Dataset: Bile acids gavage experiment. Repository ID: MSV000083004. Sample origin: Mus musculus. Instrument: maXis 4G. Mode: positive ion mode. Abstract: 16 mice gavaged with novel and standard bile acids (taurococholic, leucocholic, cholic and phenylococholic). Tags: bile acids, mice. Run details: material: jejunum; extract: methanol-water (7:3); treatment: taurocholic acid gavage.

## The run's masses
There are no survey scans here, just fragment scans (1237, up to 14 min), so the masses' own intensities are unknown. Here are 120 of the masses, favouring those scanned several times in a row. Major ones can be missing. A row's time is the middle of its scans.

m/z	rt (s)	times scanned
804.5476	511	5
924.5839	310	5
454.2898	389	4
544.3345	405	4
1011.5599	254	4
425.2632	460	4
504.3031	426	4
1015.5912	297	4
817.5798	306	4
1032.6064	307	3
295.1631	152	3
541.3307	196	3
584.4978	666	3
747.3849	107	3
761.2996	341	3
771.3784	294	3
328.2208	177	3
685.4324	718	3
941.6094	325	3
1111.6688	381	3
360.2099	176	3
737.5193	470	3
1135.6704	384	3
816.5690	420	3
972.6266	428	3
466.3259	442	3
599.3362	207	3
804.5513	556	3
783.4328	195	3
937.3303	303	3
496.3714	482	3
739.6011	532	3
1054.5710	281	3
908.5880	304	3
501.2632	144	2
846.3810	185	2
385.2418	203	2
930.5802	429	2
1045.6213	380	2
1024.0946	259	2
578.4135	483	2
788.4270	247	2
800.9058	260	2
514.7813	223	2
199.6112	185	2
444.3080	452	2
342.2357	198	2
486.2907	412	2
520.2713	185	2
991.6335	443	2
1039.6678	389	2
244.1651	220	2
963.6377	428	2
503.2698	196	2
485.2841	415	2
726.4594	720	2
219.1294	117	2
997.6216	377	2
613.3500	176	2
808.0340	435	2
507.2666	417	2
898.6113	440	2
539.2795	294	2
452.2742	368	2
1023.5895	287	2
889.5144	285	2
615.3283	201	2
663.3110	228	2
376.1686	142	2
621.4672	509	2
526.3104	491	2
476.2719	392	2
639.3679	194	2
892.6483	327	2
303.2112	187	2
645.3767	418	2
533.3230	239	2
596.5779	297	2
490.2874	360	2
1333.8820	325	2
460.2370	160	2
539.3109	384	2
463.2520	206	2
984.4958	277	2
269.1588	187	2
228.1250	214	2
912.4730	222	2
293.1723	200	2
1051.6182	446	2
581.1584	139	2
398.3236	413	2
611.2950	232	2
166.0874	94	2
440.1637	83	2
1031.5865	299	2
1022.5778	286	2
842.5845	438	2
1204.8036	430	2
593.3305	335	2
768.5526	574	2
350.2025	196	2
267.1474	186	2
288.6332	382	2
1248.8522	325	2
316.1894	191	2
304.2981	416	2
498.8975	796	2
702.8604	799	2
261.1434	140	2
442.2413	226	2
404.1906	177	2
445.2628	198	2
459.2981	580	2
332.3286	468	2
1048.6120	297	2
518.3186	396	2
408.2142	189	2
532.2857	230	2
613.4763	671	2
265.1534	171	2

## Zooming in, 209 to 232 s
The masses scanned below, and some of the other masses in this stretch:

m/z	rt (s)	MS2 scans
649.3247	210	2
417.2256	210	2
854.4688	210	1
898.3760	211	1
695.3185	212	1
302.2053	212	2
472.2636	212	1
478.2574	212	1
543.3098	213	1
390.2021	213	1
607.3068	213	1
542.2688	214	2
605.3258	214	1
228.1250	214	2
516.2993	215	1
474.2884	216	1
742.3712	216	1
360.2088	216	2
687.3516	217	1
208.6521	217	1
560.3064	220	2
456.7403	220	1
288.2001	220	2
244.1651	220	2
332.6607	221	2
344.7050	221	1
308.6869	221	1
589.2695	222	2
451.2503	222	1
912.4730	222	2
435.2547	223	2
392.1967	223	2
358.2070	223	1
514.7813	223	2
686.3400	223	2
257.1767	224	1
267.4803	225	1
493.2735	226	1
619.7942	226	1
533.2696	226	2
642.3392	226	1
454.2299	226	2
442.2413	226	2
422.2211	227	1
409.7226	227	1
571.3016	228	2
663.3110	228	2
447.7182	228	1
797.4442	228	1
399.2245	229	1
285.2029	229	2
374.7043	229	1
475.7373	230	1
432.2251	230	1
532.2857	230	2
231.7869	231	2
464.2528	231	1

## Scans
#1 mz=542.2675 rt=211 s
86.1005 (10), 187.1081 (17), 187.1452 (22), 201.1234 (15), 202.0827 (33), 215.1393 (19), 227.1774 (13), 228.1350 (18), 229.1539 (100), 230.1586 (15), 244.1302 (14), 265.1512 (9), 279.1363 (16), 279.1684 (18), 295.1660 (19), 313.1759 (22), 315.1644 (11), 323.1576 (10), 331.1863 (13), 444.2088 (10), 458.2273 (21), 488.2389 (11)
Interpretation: Likely formula C25H39N3O10 ([M+H]+, ion C25H40N3O10+). This scan alone may not settle the call.
Ranked candidates for C25H39N3O10 [M+H]+:
CC(C)CC(NC(=O)C(NCC(=O)C(O)C(O)C(O)CO)C(C)O)C(=O)NC(Cc1ccccc1)C(=O)O (in silico) (10%)
none of these (90%)
Peak formulas, by exact mass:
187.1081 C8H15N2O3+
187.1452 C9H19N2O2+
201.1234 C9H17N2O3+
202.0827 C7H12N3O4+
215.1393 C10H19N2O3+
228.1350 C10H18N3O3+
229.1539 C11H21N2O3+
244.1302 C10H18N3O4+
279.1363 C17H17N3O+•
295.1660 C15H23N2O4+
313.1759 C15H25N2O5+
315.1644 C12H27O9+
331.1863 C15H27N2O6+
444.2088 C20H32N2O9+•
458.2273 C24H32N3O6+
488.2389 C25H34N3O7+

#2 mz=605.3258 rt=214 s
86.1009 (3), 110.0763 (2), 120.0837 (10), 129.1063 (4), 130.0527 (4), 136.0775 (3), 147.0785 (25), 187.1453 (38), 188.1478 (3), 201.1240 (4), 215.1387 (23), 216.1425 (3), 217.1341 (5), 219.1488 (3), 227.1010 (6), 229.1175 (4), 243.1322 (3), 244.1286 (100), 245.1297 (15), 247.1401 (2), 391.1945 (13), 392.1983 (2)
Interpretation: Likely formula C29H44N6O8 ([M+H]+, ion C29H45N6O8+). Class: Polypeptides.
Peak formulas, by exact mass:
147.0785 C8H9N3+•
187.1453 C9H19N2O2+
215.1387 C10H19N2O3+
217.1341 C13H17N2O+
244.1286 C10H18N3O4+
391.1945 C14H27N6O7+

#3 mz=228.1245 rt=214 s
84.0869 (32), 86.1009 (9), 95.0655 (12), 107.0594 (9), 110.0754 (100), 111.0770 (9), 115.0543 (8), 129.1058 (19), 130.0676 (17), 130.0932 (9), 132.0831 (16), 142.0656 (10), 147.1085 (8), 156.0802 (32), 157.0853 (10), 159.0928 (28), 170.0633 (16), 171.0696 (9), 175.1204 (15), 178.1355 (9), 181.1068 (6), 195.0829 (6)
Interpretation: Small ions: 156.0802 C11H10N+.

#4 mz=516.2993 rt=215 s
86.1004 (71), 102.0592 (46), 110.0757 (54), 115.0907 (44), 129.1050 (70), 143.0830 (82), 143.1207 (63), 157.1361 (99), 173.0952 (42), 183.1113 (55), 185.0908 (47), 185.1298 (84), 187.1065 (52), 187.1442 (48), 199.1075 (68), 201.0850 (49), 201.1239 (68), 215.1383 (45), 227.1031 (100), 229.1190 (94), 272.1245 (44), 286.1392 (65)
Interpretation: Ion formula probably C23H42N5O8+. This spectrum alone may not be enough to confirm it.
Peak formulas, by exact mass:
173.0952 C10H11N3+•
183.1113 C7H13N5O+•
185.0908 C6H11N5O2+•
187.1442 C9H19N2O2+
199.1075 C9H15N2O3+
201.0850 C6H11N5O3+•
201.1239 C9H17N2O3+
215.1383 C10H19N2O3+
227.1031 C10H15N2O4+
229.1190 C10H17N2O4+
272.1245 C11H18N3O5+
286.1392 C12H20N3O5+

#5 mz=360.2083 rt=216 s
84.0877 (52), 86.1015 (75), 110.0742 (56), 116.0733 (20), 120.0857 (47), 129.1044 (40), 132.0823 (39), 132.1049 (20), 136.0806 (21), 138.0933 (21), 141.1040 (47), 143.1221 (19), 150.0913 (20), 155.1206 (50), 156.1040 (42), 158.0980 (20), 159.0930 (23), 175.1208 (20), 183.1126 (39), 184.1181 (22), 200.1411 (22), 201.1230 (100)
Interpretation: No confident match or formula.

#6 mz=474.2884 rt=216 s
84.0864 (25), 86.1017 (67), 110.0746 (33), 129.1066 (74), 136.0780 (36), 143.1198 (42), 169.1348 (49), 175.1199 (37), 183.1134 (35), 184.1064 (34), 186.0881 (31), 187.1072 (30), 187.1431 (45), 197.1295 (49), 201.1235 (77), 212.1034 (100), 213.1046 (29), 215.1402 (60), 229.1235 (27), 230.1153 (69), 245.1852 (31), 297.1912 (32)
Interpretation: Unknown.

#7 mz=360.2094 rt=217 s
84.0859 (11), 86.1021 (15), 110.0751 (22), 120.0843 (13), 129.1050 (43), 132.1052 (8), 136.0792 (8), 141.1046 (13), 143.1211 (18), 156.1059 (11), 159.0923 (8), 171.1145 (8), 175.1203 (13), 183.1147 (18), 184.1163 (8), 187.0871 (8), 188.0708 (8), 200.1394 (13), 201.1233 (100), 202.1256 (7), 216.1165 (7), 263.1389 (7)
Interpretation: Ion formula probably C16H30N3O6+. This scan alone may not settle the call. Much of the strong signal is not assigned to this ion.

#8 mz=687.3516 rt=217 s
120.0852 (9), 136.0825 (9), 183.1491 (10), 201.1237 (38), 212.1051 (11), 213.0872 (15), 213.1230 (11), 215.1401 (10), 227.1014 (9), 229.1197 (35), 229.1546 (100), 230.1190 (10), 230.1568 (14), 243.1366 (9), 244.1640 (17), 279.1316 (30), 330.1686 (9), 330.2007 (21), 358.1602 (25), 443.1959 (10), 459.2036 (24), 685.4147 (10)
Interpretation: Ion formula probably C30H51N6O12+.
Peak formulas, by exact mass:
183.1491 C10H19N2O+
201.1237 C9H17N2O3+
213.0872 C9H13N2O4+
213.1230 C10H17N2O3+
215.1401 C10H19N2O3+
229.1197 C11H13N6+
229.1546 C11H21N2O3+
330.2007 C13H26N6O4+•
459.2036 C14H31N6O11+

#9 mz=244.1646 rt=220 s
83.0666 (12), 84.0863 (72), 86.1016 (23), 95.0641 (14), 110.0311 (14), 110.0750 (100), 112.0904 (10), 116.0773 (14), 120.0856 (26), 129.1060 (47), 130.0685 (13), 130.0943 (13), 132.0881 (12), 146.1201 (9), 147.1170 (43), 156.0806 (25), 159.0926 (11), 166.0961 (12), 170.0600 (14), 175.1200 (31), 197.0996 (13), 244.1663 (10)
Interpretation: No annotation.

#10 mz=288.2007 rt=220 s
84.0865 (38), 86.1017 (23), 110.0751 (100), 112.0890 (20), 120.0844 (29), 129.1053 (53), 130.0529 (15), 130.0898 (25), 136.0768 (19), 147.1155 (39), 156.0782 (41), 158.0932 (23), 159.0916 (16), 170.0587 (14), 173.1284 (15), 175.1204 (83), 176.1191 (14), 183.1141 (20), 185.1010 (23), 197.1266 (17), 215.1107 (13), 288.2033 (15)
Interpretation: No confident match or formula.

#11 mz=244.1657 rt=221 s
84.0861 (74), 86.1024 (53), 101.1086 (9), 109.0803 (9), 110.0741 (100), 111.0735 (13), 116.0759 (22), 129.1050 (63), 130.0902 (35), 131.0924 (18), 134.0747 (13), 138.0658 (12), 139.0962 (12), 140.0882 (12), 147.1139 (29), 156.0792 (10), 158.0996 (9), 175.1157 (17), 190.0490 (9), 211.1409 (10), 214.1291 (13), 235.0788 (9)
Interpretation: No confident match or formula.

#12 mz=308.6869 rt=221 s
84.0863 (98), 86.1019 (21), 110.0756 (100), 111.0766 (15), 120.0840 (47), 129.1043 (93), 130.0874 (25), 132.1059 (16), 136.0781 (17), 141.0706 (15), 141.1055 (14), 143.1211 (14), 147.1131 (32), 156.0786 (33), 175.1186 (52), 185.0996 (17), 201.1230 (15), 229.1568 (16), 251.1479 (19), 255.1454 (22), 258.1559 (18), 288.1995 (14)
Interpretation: Unknown.

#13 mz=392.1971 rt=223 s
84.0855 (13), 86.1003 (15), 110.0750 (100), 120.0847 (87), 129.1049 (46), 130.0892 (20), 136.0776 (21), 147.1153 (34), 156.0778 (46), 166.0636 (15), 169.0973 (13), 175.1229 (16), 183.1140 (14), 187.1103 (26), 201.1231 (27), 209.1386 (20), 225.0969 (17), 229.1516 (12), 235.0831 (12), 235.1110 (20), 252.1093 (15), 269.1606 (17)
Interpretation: Small ions: 169.0973 C8H13N2O2+.

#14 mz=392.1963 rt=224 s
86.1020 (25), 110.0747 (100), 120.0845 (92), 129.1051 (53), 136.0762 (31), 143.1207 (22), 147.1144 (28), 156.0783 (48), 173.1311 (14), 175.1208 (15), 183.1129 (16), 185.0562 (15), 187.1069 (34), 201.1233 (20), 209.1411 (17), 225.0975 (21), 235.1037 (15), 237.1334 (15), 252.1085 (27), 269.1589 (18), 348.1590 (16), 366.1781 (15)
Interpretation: Small ions: 136.0762 C8H10NO+.

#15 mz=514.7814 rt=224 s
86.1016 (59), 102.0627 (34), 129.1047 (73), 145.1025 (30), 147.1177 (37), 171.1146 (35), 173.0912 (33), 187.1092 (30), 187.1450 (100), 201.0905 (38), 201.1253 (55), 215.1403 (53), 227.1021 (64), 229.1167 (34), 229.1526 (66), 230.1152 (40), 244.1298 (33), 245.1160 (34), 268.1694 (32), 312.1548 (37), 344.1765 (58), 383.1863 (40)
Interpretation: Small ions: 147.1177 C11H15+.

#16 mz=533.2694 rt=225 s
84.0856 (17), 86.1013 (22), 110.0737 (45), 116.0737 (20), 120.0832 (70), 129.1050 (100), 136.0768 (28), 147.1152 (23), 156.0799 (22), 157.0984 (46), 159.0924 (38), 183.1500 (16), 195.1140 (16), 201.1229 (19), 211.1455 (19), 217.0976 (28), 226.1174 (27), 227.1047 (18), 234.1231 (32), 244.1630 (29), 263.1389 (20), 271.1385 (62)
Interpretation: Ion formula probably C25H37N6O7+. This scan alone may not settle the call.
Peak formulas, by exact mass:
136.0768 C8H10NO+
156.0799 C11H10N+
159.0924 C10H11N2+
183.1500 C10H19N2O+
201.1229 C9H17N2O3+
217.0976 C12H13N2O2+
226.1174 C8H14N6O2+•
227.1047 C11H11N6+
234.1231 C12H16N3O2+
263.1389 C14H19N2O3+

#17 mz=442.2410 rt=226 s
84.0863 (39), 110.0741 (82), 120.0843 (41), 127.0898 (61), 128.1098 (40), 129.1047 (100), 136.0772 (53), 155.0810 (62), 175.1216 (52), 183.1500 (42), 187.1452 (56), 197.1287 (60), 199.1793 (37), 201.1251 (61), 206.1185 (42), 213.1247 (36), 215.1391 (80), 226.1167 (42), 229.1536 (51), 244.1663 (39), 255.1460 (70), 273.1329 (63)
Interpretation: Unknown.

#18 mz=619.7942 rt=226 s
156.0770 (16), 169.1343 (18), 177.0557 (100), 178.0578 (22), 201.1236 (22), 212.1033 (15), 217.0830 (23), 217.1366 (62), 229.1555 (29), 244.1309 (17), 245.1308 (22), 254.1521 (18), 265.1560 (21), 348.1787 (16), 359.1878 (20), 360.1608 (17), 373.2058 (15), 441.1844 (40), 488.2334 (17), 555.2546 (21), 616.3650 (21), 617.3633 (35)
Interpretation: Small ions: 169.1343 C9H17N2O+, 156.0770 C6H10N3O2+.

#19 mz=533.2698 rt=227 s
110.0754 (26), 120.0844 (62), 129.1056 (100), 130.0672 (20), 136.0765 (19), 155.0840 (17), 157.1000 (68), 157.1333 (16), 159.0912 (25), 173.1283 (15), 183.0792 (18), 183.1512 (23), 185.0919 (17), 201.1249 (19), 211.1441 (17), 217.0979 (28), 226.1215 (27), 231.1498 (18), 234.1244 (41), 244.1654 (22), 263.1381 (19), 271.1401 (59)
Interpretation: Ion formula C25H37N6O7+; adduct and structure open.
Peak formulas, by exact mass:
136.0765 C8H10NO+
157.1333 C8H17N2O+
159.0912 C10H11N2+
173.1283 C8H17N2O2+
183.0792 C11H9N3+•
185.0919 C8H13N2O3+
211.1441 C11H19N2O2+
217.0979 C12H13N2O2+
226.1215 C13H14N4+•
231.1498 C14H19N2O+
234.1244 C12H16N3O2+
244.1654 C11H22N3O3+
271.1401 C11H19N4O4+

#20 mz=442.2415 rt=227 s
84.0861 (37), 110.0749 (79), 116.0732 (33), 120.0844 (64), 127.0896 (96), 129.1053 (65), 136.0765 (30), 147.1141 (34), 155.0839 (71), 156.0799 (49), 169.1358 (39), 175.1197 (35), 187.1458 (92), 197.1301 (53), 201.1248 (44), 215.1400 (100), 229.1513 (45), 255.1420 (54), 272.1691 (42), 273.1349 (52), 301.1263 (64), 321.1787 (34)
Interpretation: Small ions: 136.0765 C8H10NO+.

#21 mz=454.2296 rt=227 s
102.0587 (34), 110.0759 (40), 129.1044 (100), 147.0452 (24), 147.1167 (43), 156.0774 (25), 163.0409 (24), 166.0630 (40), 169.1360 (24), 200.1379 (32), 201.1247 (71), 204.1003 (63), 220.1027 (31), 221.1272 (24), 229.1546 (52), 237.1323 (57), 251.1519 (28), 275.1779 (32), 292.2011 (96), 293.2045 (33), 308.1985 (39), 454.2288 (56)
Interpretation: Neutral losses: C8H13NO5 to 251.1519. Small ions: 147.1167 C11H15+.

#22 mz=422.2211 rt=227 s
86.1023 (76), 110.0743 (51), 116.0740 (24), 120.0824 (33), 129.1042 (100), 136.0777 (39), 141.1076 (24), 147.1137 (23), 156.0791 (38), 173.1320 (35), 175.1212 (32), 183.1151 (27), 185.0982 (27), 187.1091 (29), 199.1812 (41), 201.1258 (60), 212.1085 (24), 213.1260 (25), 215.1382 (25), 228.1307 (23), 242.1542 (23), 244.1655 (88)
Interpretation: Small ions: 173.1320 C13H17+.

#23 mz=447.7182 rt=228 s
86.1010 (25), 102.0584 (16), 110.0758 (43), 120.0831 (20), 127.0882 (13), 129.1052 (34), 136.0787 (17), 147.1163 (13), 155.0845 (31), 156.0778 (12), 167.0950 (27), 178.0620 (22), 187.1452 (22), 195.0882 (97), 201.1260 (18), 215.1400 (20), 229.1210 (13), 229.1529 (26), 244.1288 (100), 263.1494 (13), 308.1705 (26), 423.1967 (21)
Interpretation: Small ions: 147.1163 C11H15+.

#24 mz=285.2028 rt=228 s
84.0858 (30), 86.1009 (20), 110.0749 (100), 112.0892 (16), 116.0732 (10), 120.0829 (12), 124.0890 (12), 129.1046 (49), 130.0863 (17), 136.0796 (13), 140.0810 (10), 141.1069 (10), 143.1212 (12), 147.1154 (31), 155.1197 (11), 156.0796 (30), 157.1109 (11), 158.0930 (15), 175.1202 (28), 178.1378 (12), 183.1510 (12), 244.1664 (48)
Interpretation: No confident match or formula.

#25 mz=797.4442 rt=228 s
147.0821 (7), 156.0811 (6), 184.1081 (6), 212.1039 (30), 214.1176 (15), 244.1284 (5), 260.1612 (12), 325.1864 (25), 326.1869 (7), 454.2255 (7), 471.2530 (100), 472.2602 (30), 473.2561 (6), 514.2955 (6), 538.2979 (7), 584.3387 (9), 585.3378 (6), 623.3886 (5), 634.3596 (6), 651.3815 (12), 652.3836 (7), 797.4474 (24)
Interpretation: Ion formula probably C35H61N10O11+.
Peak formulas, by exact mass:
156.0811 C11H10N+
184.1081 C8H14N3O2+
212.1039 C9H14N3O3+
214.1176 C7H14N6O2+•
454.2255 C15H32N7O9+
797.4474 C35H61N10O11+ precursor

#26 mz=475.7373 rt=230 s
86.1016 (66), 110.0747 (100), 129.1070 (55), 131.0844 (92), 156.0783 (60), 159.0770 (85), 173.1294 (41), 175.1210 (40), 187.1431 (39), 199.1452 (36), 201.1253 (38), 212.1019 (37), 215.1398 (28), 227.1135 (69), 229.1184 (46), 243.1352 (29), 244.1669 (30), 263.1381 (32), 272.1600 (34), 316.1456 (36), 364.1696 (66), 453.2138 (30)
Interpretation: Small ions: 159.0770 C6H11N2O3+.

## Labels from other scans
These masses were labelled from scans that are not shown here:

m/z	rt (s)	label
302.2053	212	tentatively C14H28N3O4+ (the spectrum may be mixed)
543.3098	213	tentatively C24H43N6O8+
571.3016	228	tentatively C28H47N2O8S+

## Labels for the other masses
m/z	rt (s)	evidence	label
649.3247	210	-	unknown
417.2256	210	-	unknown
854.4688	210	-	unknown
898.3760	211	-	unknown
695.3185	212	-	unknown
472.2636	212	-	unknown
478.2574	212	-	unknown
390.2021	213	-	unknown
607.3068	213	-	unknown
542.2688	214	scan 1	probably C25H39N3O10 [M+H]+
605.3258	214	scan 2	probably C29H44N6O8 [M+H]+
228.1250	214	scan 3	unknown
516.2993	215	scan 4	tentatively C23H42N5O8+
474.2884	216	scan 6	unknown
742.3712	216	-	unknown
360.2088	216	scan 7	tentatively C16H30N3O6+ (the spectrum may be mixed)
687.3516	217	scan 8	tentatively C30H51N6O12+
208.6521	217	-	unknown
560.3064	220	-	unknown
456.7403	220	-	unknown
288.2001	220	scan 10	unknown
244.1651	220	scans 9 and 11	unknown
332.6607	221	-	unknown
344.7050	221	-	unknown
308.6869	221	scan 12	unknown
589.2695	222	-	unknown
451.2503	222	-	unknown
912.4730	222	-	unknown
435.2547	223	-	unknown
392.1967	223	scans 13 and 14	unknown
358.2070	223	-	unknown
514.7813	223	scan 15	unknown
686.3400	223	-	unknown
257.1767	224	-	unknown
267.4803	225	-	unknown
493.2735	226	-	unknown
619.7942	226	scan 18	unknown
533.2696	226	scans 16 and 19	tentatively C25H37N6O7+
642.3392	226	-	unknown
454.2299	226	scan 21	unknown
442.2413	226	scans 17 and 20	unknown
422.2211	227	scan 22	unknown
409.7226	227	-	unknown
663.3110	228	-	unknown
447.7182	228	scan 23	unknown
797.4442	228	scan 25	tentatively C35H61N10O11+
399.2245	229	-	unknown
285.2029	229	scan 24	unknown
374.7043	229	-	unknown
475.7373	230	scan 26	unknown
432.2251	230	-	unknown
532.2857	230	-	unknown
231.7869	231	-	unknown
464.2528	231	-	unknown